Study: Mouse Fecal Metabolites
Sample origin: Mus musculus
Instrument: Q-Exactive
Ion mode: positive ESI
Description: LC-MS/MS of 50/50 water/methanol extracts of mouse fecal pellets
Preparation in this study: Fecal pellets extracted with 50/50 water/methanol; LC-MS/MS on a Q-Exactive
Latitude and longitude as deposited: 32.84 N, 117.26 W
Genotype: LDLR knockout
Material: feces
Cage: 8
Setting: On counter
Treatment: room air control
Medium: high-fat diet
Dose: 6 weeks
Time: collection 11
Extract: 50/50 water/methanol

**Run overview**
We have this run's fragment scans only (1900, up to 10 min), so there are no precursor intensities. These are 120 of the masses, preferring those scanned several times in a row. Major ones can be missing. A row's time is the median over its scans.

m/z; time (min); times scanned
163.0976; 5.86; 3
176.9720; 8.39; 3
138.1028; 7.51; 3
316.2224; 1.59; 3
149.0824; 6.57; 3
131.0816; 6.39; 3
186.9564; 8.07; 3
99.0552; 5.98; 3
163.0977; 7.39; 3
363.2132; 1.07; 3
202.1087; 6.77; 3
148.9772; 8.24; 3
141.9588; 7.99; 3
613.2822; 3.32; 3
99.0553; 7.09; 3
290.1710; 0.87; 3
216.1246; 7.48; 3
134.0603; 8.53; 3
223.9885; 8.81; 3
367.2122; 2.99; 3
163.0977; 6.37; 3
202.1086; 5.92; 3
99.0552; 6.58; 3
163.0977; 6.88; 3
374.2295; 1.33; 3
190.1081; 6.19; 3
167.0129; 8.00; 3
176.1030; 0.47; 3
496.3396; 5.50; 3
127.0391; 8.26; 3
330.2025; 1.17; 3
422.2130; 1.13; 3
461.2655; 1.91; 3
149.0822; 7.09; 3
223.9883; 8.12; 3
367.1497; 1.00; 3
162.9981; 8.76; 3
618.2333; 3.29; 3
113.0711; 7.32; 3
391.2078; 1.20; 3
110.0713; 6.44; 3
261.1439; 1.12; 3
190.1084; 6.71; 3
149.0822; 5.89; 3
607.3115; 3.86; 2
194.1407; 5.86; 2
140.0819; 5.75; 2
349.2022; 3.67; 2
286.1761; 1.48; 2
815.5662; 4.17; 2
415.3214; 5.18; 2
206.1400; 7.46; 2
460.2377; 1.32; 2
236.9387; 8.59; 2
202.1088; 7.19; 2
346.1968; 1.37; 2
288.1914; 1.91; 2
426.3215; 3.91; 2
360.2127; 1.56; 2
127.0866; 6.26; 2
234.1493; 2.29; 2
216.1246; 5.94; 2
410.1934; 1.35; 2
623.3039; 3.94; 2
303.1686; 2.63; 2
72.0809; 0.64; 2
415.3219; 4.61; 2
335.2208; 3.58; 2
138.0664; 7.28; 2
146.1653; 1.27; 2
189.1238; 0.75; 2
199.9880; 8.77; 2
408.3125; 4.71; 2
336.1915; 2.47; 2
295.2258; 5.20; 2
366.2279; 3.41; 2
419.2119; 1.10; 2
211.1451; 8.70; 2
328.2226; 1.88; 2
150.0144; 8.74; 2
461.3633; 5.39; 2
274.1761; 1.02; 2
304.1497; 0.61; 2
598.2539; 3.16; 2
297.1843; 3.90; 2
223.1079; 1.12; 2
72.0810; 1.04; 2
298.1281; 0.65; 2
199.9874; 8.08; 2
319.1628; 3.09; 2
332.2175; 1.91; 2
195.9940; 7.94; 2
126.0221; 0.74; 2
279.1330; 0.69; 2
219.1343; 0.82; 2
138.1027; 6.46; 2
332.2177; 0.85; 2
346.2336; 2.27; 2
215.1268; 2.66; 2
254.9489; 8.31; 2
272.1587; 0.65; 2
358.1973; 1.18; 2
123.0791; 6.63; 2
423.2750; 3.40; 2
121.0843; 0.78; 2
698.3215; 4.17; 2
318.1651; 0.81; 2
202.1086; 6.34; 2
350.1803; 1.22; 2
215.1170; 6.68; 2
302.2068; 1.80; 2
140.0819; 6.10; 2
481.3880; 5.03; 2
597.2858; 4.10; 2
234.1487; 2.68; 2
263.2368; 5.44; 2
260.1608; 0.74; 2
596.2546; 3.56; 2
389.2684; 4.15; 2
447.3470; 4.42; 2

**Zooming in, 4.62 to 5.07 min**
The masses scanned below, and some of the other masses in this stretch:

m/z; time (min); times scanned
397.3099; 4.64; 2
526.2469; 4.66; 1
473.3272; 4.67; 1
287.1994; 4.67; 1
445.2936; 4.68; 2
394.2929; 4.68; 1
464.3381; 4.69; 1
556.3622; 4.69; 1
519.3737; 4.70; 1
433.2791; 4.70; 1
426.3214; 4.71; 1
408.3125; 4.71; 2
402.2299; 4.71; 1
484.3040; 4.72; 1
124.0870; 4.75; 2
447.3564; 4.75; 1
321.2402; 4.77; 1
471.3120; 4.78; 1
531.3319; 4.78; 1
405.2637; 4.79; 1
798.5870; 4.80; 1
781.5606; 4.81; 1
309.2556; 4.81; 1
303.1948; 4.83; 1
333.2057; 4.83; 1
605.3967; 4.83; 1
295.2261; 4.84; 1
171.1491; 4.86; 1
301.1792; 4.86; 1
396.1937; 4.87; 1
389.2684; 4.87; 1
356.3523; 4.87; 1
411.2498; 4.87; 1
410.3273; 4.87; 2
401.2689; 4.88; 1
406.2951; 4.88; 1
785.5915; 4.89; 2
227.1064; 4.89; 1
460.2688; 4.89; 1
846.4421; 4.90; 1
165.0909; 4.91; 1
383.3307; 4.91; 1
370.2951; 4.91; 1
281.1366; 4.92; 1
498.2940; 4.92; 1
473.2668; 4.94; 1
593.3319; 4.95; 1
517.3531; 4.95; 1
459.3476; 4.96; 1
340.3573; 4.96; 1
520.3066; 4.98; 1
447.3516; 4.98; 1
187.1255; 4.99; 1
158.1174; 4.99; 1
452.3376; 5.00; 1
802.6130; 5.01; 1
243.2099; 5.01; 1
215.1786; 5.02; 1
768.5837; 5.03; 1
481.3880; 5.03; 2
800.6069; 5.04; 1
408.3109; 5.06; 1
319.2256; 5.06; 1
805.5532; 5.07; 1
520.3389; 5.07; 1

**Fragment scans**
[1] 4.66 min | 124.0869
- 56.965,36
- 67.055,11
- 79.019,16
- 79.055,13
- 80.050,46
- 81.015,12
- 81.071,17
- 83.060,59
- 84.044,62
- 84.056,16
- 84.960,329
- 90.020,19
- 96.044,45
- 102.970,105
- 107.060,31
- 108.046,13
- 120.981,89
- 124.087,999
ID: Tentative composition C6H10N3+. This spectrum alone may not be enough to confirm it.

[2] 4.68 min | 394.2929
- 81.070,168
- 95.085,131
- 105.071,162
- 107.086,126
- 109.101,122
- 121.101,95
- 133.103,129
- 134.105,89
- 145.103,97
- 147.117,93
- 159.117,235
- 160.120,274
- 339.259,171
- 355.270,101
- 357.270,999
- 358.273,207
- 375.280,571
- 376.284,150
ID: Tentative composition C23H40NO4+. A better scan would help confirm this.

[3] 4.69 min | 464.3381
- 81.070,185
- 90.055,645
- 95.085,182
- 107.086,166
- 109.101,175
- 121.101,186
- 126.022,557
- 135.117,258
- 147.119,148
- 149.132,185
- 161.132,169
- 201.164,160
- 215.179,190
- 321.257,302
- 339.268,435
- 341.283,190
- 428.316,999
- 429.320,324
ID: [M+H]+ of C27H45NO5; probably Ala-DCA, CC(NC(=O)CCC(C)C1CCC2C3CCC4CC(O)CCC4(C)C3CC(O)C12C)C(=O)O or a near isomer. Likely class: Steroids and steroid derivatives.
Fragment ions:
- 428.316: C27H42NO3+ loss of 2 H2O
- 341.283: C24H37O+
- 339.268: C24H35O+
- 321.257: C24H33+
- 215.179: C16H23+
- 201.164: C15H21+
- 161.132: C12H17+
- 149.132: C11H17+
- 135.117: C10H15+
- 121.101: C9H13+
- 109.101: C8H13+
- 107.086: C8H11+
- 95.085: C7H11+
- 90.055: C3H8NO2+
- 81.070: C6H9+

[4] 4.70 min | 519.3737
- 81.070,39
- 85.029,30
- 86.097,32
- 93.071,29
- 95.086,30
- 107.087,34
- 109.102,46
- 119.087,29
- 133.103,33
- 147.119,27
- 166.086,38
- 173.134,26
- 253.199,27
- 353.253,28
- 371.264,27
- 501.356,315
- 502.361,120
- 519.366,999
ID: Fragments with one fitting formula: 119.087 C9H11+, 109.102 C8H13+, 107.087 C8H11+, 95.086 C7H11+, 93.071 C7H9+, 86.097 C5H12N+, 85.029 C4H5O2+, 81.070 C6H9+.

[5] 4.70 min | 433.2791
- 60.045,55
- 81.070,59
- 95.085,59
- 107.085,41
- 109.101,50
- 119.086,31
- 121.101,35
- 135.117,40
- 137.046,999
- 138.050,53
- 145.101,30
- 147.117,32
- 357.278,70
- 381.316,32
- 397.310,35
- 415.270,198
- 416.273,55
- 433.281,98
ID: C23H37N4O4+; most likely C23H36N4O4 as [M+H]+. No structure assigned.
Fragment ions:
- 433.281: precursor
- 415.270: C23H35N4O3+ loss of H2O
- 137.046: C5H5N4O+
- 109.101: C8H13+
- 107.085: C8H11+
- 95.085: C7H11+
- 81.070: C6H9+
- 60.045: C2H6NO+

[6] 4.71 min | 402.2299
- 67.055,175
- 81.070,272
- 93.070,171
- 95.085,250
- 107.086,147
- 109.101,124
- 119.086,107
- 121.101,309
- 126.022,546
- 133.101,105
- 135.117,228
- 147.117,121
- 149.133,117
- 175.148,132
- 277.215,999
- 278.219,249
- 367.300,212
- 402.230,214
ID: A weak lead: FA 18:3;O amide of taurine, C20H35NO5S, [M+H]+.
Fragment ions:
- 402.230: precursor
- 277.215: C18H29O2+
- 175.148: C13H19+
- 149.133: C11H17+
- 147.117: C11H15+
- 135.117: C10H15+
- 133.101: C10H13+
- 126.022: C2H8NO3S+
- 121.101: C9H13+
- 119.086: C9H11+
- 109.101: C8H13+
- 107.086: C8H11+
- 95.085: C7H11+
- 93.070: C7H9+
- 81.070: C6H9+
- 67.055: C5H7+

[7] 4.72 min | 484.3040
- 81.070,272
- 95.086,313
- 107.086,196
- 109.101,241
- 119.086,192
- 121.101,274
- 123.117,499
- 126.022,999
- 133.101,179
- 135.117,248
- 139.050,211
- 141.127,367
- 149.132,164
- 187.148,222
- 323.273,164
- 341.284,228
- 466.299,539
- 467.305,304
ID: Fragments with one fitting formula: 149.132 C11H17+, 135.117 C10H15+, 133.101 C10H13+, 123.117 C9H15+, 121.101 C9H13+, 119.086 C9H11+, 109.101 C8H13+, 107.086 C8H11+, 95.086 C7H11+, 81.070 C6H9+.

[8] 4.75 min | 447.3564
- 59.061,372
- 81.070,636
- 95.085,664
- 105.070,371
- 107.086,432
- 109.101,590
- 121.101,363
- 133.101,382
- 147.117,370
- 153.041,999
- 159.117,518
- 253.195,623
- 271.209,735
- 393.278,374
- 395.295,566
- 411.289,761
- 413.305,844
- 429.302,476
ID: Fragments with one fitting formula: 159.117 C12H15+, 147.117 C11H15+, 133.101 C10H13+, 121.101 C9H13+, 109.101 C8H13+, 107.086 C8H11+, 105.070 C8H9+, 95.085 C7H11+, 81.070 C6H9+, 59.061 C2H7N2+.

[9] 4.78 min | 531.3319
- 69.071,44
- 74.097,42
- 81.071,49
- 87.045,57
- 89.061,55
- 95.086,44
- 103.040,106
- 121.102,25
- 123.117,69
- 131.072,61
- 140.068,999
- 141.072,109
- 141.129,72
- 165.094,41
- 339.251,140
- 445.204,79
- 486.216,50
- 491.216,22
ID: Fragments with one fitting formula: 123.117 C9H15+, 89.061 C4H9O2+, 87.045 C4H7O2+.

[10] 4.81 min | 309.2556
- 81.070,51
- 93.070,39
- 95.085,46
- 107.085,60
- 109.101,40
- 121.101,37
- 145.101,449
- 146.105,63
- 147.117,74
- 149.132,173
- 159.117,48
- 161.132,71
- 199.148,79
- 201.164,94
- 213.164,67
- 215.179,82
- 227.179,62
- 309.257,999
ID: Tentative composition C23H33+. May be an in-source fragment.
Fragment ions:
- 309.257: precursor
- 227.179: C17H23+ loss of C6H10
- 215.179: C16H23+ loss of C7H10
- 213.164: C16H21+ loss of C7H12
- 201.164: C15H21+
- 199.148: C15H19+
- 161.132: C12H17+
- 159.117: C12H15+
- 149.132: C11H17+
- 147.117: C11H15+
- 145.101: C11H13+
- 121.101: C9H13+
- 109.101: C8H13+
- 107.085: C8H11+
- 95.085: C7H11+
- 93.070: C7H9+
- 81.070: C6H9+

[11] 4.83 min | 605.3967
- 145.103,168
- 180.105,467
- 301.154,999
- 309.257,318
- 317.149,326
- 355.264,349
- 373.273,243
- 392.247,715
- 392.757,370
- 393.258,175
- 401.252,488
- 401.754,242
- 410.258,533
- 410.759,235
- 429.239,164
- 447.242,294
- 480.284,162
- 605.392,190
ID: No confident match or formula.

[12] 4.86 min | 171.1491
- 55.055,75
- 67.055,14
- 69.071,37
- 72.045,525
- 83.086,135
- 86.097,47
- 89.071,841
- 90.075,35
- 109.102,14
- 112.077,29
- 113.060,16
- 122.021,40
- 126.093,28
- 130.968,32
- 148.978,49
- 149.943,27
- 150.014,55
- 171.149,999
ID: C9H19N2O+; most likely C9H18N2O as [M+H]+. No structure assigned.
Fragment ions:
- 171.149: precursor
- 89.071: C3H9N2O+ loss of C6H10
- 86.097: C5H12N+ loss of C4H7NO
- 83.086: C6H11+ loss of C3H8N2O
- 72.045: C3H6NO+ loss of C6H13N
- 69.071: C5H9+
- 55.055: C4H7+
Candidates for C9H18N2O [M+H]+, with the chance of each:
- 3-Cyclohexyl-1,1-dimethylurea, CN(C)C(=O)NC1CCCCC1 (16%)
- none of these (84%)

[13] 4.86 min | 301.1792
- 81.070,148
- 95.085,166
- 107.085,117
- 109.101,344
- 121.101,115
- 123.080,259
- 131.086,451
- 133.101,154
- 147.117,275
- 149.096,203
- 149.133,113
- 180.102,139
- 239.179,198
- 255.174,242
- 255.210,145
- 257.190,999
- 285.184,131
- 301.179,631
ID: Mass differences fit CO2 to 257.190, CH2O2 to 255.174. Tentative formulas, best first: C19H25O3+ 0.89. Under C19H25O3+: fragments: 257.190 C18H25O+, 255.174 C18H23O+, 239.179 C18H23+, 149.133 C11H17+, 149.096 C10H13O+, 147.117 C11H15+, 133.101 C10H13+, 131.086 C10H11+, 123.080 C8H11O+, 121.101 C9H13+, 109.101 C8H13+, 107.085 C8H11+, 95.085 C7H11+, 81.070 C6H9+. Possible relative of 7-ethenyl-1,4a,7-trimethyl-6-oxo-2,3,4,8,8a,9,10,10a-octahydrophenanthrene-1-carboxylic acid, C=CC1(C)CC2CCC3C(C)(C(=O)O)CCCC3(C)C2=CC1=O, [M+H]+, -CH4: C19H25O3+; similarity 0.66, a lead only.

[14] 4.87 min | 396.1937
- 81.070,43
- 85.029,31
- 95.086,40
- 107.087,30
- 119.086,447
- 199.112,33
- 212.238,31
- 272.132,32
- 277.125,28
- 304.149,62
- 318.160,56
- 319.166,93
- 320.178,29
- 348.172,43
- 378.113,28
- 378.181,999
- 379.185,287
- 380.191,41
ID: Tentative composition C22H26N3O4+.
Fragment ions:
- 378.181: C22H24N3O3+ loss of H2O
- 348.172: C21H22N3O2+ loss of CH4O2
- 319.166: C17H23N2O4+ loss of C5H3N
- 318.160: C20H20N3O+ loss of C2H6O3
- 119.086: C9H11+
- 81.070: C6H9+

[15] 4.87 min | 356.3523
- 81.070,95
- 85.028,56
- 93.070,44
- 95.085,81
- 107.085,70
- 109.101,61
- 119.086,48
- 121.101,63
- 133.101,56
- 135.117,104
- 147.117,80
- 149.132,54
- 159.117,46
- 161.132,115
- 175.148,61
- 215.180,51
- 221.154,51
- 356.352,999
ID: Tentative composition C22H46NO2+.
Fragment ions:
- 356.352: precursor
- 175.148: C13H19+
- 161.132: C12H17+
- 149.132: C11H17+
- 147.117: C11H15+
- 135.117: C10H15+
- 133.101: C10H13+
- 121.101: C9H13+
- 119.086: C9H11+
- 109.101: C8H13+
- 107.085: C8H11+
- 95.085: C7H11+
- 93.070: C7H9+
- 85.028: C4H5O2+
- 81.070: C6H9+

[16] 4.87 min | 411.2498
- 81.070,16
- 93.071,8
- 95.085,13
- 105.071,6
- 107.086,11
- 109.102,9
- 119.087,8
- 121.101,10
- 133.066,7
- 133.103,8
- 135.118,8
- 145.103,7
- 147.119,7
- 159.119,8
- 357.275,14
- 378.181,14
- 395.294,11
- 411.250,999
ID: Tentative composition C24H36NaO4+. A better scan would help confirm this.

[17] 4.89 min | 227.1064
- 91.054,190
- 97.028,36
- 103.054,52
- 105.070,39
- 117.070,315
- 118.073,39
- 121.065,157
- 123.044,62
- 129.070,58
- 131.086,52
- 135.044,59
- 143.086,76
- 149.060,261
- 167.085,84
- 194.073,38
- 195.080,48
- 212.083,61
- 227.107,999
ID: Tentatively Pinosylvin methyl ether, COc1cc(O)cc(C=Cc2ccccc2)c1 (C15H14O2, [M+H]+). Likely class: Stilbenes.
Fragment ions:
- 227.107: precursor
- 212.083: C14H12O2+•
- 195.080: C14H11O+ loss of CH4O
- 194.073: C14H10O+•
- 167.085: C13H11+ loss of C2H4O2
- 149.060: C9H9O2+ loss of C6H6
- 143.086: C11H11+ loss of C4H4O2
- 135.044: C8H7O2+ loss of C7H8
- 131.086: C10H11+ loss of C5H4O2
- 129.070: C10H9+ loss of C5H6O2
- 123.044: C7H7O2+
- 121.065: C8H9O+
- 117.070: C9H9+
- 105.070: C8H9+
- 103.054: C8H7+
- 97.028: C5H5O2+
- 91.054: C7H7+
Candidates for C15H14O2 [M+H]+, with the chance of each:
- Pinosylvin methyl ether, COc1cc(O)cc(C=Cc2ccccc2)c1 (65%)
- C=C1C(OC)=CC(=O)C1C=Cc1ccccc1 (4%)
- 5-methoxy-2-[(E)-2-phenylethenyl]phenol, COc1ccc(C=Cc2ccccc2)c(O)c1 (3%)
- none of these (28%)

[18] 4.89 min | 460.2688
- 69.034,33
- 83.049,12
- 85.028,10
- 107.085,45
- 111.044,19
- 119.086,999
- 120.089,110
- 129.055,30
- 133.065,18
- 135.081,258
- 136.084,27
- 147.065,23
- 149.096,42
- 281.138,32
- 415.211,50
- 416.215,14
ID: Fragments with one fitting formula: 119.086 C9H11+. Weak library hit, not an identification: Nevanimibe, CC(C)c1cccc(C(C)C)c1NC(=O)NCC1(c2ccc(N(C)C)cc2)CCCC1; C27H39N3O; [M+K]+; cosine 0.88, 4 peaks.

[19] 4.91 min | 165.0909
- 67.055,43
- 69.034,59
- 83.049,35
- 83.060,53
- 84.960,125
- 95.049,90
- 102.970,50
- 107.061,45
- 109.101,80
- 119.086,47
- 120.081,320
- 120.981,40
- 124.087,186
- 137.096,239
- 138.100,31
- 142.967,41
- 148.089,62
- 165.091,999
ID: Mass differences fit CO to 137.096, CH2O2 to 119.086. Fragments with one fitting formula: 120.081 C8H10N+, 119.086 C9H11+, 109.101 C8H13+, 67.055 C5H7+. Possible markers: 120.081 (phenylalanine immonium).

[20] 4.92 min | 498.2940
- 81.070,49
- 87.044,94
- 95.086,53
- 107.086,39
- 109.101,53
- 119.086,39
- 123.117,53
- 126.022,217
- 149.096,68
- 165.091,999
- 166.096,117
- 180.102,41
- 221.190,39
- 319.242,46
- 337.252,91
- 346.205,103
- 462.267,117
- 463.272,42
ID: Fragments with one fitting formula: 123.117 C9H15+, 109.101 C8H13+, 95.086 C7H11+, 87.044 C4H7O2+.

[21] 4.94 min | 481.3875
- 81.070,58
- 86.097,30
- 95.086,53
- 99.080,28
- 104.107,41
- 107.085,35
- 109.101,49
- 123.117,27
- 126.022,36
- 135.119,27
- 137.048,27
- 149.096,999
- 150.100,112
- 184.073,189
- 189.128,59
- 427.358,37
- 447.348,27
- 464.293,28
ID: Fragments with one fitting formula: 95.086 C7H11+, 81.070 C6H9+.

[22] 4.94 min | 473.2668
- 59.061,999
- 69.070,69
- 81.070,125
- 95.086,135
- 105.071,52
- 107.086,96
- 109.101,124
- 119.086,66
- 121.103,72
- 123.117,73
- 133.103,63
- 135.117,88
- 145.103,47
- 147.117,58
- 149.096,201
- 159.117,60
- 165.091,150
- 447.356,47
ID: Tentative composition C26H42KO5+. This ion alone may not settle the call. Some main peaks are unassigned, so the spectrum may be mixed.

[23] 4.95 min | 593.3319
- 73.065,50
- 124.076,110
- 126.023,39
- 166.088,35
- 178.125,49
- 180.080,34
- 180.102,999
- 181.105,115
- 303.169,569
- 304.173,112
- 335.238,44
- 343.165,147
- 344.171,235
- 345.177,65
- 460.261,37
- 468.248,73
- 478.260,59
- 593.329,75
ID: Tentatively Urobilinogen, CCC1=C(C)C(Cc2[nH]c(Cc3[nH]c(CC4NC(=O)C(C)=C4CC)c(C)c3CCC(=O)O)c(CCC(=O)O)c2C)NC1=O (C33H44N4O6, [M+H]+). Likely class: Tetrapyrroles and derivatives.
Fragment ions:
- 593.329: precursor
- 478.260: C29H36NO5+
- 468.248: C26H34N3O5+
- 345.177: C14H25N4O6+
- 343.165: C19H23N2O4+
- 335.238: C24H31O+
- 303.169: C17H23N2O3+
- 180.102: C10H14NO2+
- 124.076: C7H10NO+
- 73.065: C4H9O+
Candidates for C33H44N4O6 [M+H]+, with the chance of each:
- Urobilinogen, CCC1=C(C)C(Cc2[nH]c(Cc3[nH]c(CC4NC(=O)C(C)=C4CC)c(C)c3CCC(=O)O)c(CCC(=O)O)c2C)NC1=O (63%)
- CCC1=C(C)C(Cc2[nH]c(Cc3[nH]c(CC4NC(=O)C(CC)=C4C)c(C)c3CCC(=O)O)c(CCC(=O)O)c2C)NC1=O (6%)
- none of these (31%)

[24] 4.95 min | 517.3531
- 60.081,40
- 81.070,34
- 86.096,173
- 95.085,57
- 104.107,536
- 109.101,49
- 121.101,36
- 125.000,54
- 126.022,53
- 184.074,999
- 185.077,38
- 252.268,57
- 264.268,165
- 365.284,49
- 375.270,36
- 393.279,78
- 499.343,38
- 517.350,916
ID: Fragments with one fitting formula: 104.107 C5H14NO+, 95.085 C7H11+, 86.096 C5H12N+. Possible markers: 104.107 (choline).

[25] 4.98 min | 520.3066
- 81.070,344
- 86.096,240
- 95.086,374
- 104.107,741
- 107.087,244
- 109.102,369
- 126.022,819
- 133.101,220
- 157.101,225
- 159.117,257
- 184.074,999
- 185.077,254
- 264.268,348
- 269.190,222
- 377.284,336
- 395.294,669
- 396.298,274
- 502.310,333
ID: Fragments with one fitting formula: 159.117 C12H15+, 157.101 C12H13+, 133.101 C10H13+, 104.107 C5H14NO+, 95.086 C7H11+, 86.096 C5H12N+, 81.070 C6H9+. Possible markers: 104.107 (choline). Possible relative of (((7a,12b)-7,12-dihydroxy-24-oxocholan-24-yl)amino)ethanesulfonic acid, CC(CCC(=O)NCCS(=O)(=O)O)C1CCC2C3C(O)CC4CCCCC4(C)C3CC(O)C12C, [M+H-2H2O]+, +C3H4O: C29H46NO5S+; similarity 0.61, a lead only.

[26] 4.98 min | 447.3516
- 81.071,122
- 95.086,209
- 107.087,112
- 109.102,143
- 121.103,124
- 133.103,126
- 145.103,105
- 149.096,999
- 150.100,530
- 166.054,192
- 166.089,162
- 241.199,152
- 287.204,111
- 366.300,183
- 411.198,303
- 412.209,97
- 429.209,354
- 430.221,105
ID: Fragments with one fitting formula: 109.102 C8H13+, 107.087 C8H11+, 95.086 C7H11+, 81.071 C6H9+.

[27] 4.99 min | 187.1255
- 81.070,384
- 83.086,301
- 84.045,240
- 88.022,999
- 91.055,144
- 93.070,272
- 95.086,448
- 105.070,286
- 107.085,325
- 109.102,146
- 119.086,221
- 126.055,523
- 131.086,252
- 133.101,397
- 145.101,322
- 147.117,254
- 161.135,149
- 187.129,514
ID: Tentative composition C9H19N2S+. This spectrum alone may not be enough to confirm it.
Fragment ions:
- 109.102: C8H13+ loss of CH6N2S
- 107.085: C8H11+
- 95.086: C7H11+ loss of C2H8N2S
- 93.070: C7H9+
- 91.055: C7H7+
- 88.022: C3H6NS+ loss of C6H13N
- 83.086: C6H11+
- 81.070: C6H9+
Candidates for C9H18N2S [M+H]+, with the chance of each:
- 3-cyclohexyl-1,1-dimethylthiourea, CN(C)C(=S)NC1CCCCC1 (29%)
- none of these (71%)

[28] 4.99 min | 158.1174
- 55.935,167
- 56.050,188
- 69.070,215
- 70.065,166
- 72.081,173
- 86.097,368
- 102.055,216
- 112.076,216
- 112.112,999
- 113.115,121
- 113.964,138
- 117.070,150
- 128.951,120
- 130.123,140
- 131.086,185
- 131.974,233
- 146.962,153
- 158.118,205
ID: C8H16NO2+; most likely C8H15NO2 as [M+H]+. No structure assigned.
Fragment ions:
- 158.118: precursor
- 130.123: C7H16NO+ loss of CO
- 112.112: C7H14N+ loss of CH2O2
- 112.076: C6H10NO+ loss of C2H6O
- 102.055: C4H8NO2+ loss of C4H8
- 86.097: C5H12N+ loss of C3H4O2
- 72.081: C4H10N+ loss of C4H6O2
- 70.065: C4H8N+ loss of C4H8O2
- 69.070: C5H9+ loss of C3H7NO2
- 56.050: C3H6N+
Candidates for C8H15NO2 [M+H]+, with the chance of each:
- 2-methyl-4-(2-methylpropyl)-1,3-oxazolidin-5-one, CC(C)CC1NC(C)OC1=O (9%)
- 2-(ethenylamino)-4-methylpentanoic acid, C=CNC(CC(C)C)C(=O)O (5%)
- none of these (86%)

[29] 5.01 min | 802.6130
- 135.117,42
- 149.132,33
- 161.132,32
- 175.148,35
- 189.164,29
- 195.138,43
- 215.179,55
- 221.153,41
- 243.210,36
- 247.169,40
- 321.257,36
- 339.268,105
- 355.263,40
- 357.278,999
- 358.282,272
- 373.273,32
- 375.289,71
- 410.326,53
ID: Tentative composition C48H84NO8+. This ion alone may not settle the call.
Fragment ions:
- 410.326: C24H44NO4+
- 375.289: C24H39O3+
- 357.278: C24H37O2+
- 355.263: C24H35O2+
- 339.268: C24H35O+
- 221.153: C14H21O2+
- 215.179: C16H23+
- 195.138: C12H19O2+
- 135.117: C10H15+

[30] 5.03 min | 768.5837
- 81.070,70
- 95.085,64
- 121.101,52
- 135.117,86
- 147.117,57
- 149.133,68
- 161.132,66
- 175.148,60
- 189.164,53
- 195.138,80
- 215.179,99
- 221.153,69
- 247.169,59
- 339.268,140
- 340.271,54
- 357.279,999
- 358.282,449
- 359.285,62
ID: [M+H]+ of C48H78O7; a weak lead is CC(CCC(=O)OC1CCC2(C)C(CCC3C2CC(O)C2(C)C(C(C)CCC(=O)O)CCC32)C1)C1CCC2C3CCC4CC(O)CCC4(C)C3CC(O)C12C or something close to it. Likely class: Steroids and steroid derivatives. The selected precursor is its M+1 isotope peak.

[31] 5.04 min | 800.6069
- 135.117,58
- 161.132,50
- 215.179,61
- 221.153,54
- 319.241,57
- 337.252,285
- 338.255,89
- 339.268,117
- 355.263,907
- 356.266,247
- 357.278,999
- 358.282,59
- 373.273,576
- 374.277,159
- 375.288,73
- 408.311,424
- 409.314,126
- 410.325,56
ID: Tentative composition C48H82NO8+. This ion alone may not settle the call.
Fragment ions:
- 410.325: C24H44NO4+
- 408.311: C24H42NO4+
- 375.288: C24H39O3+
- 373.273: C24H37O3+
- 357.278: C24H37O2+
- 355.263: C24H35O2+
- 339.268: C24H35O+
- 337.252: C24H33O+
- 319.241: C24H31+
- 221.153: C14H21O2+
- 215.179: C16H23+
- 161.132: C12H17+
- 135.117: C10H15+

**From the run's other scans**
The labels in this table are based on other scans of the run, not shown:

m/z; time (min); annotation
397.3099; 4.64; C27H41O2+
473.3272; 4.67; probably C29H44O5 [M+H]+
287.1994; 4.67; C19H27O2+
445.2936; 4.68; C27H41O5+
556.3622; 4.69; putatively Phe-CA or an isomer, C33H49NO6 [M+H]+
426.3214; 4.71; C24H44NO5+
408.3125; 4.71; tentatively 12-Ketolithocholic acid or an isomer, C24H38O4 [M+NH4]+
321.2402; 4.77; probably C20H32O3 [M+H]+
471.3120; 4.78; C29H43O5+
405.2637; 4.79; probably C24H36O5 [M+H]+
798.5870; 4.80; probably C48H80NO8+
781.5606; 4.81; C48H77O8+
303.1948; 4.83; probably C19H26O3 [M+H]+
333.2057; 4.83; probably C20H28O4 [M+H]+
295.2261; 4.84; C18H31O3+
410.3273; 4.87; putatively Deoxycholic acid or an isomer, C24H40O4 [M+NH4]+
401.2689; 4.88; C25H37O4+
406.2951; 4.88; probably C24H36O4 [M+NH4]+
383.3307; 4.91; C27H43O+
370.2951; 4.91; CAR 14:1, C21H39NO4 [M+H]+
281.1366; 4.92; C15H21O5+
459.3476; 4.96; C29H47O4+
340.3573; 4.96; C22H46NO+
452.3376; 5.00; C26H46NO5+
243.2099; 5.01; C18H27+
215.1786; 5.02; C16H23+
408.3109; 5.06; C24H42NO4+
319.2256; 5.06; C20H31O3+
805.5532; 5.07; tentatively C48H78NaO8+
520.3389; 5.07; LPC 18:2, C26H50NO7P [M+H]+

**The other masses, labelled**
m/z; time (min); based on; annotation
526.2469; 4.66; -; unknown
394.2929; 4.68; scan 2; tentatively C23H40NO4+
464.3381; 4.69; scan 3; likely Ala-DCA or an isomer, C27H45NO5 [M+H]+
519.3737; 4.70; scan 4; unknown
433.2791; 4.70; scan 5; probably C23H36N4O4 [M+H]+
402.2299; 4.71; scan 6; tentatively FA 18:3;O amide of taurine, C20H35NO5S [M+H]+
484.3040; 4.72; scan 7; unknown
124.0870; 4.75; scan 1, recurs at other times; tentatively C6H10N3+ (perhaps background, or a peak's tail)
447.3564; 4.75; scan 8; unknown
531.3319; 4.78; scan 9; unknown
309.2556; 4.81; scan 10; tentatively C23H33+
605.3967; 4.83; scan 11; unknown
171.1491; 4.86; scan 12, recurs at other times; probably C9H18N2O [M+H]+ (perhaps background, or a peak's tail)
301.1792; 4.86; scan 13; unknown
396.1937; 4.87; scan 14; tentatively C22H26N3O4+
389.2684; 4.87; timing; probably [M+H]+ of the molecule that gives 406.2951 (C24H36O4)
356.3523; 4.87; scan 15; tentatively C22H46NO2+
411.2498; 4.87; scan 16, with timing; probably [M+Na]+ of the molecule that gives 406.2951 (C24H36O4)
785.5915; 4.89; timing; probably [2M+H]+ of the molecule that gives 410.3273 (putatively Deoxycholic acid or an isomer)
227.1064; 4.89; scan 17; tentatively Pinosylvin methyl ether, C15H14O2 [M+H]+
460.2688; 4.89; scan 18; unknown
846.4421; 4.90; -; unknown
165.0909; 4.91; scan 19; unknown
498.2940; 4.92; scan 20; unknown
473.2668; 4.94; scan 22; tentatively C26H42KO5+ (the spectrum may be mixed)
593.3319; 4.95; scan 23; tentatively Urobilinogen, C33H44N4O6 [M+H]+
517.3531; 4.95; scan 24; unknown
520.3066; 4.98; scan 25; unknown
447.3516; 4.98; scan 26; unknown
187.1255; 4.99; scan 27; tentatively C9H19N2S+
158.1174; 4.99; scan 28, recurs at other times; probably C8H15NO2 [M+H]+ (perhaps background, or a peak's tail)
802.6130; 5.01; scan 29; tentatively C48H84NO8+
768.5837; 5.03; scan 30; perhaps an isotope peak of C48H79O7+
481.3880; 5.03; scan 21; unknown
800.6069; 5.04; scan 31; tentatively C48H82NO8+

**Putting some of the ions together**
- At 4.87 min, 2 masses probably come from one molecule, putatively Deoxycholic acid or an isomer (C24H40O4): 410.3273 [M+NH4]+ and 785.5915 [2M+H]+.
- At 4.88 min, 3 masses probably come from one molecule, C24H36O4: 406.2951 [M+NH4]+, 389.2684 [M+H]+ and 411.2498 [M+Na]+.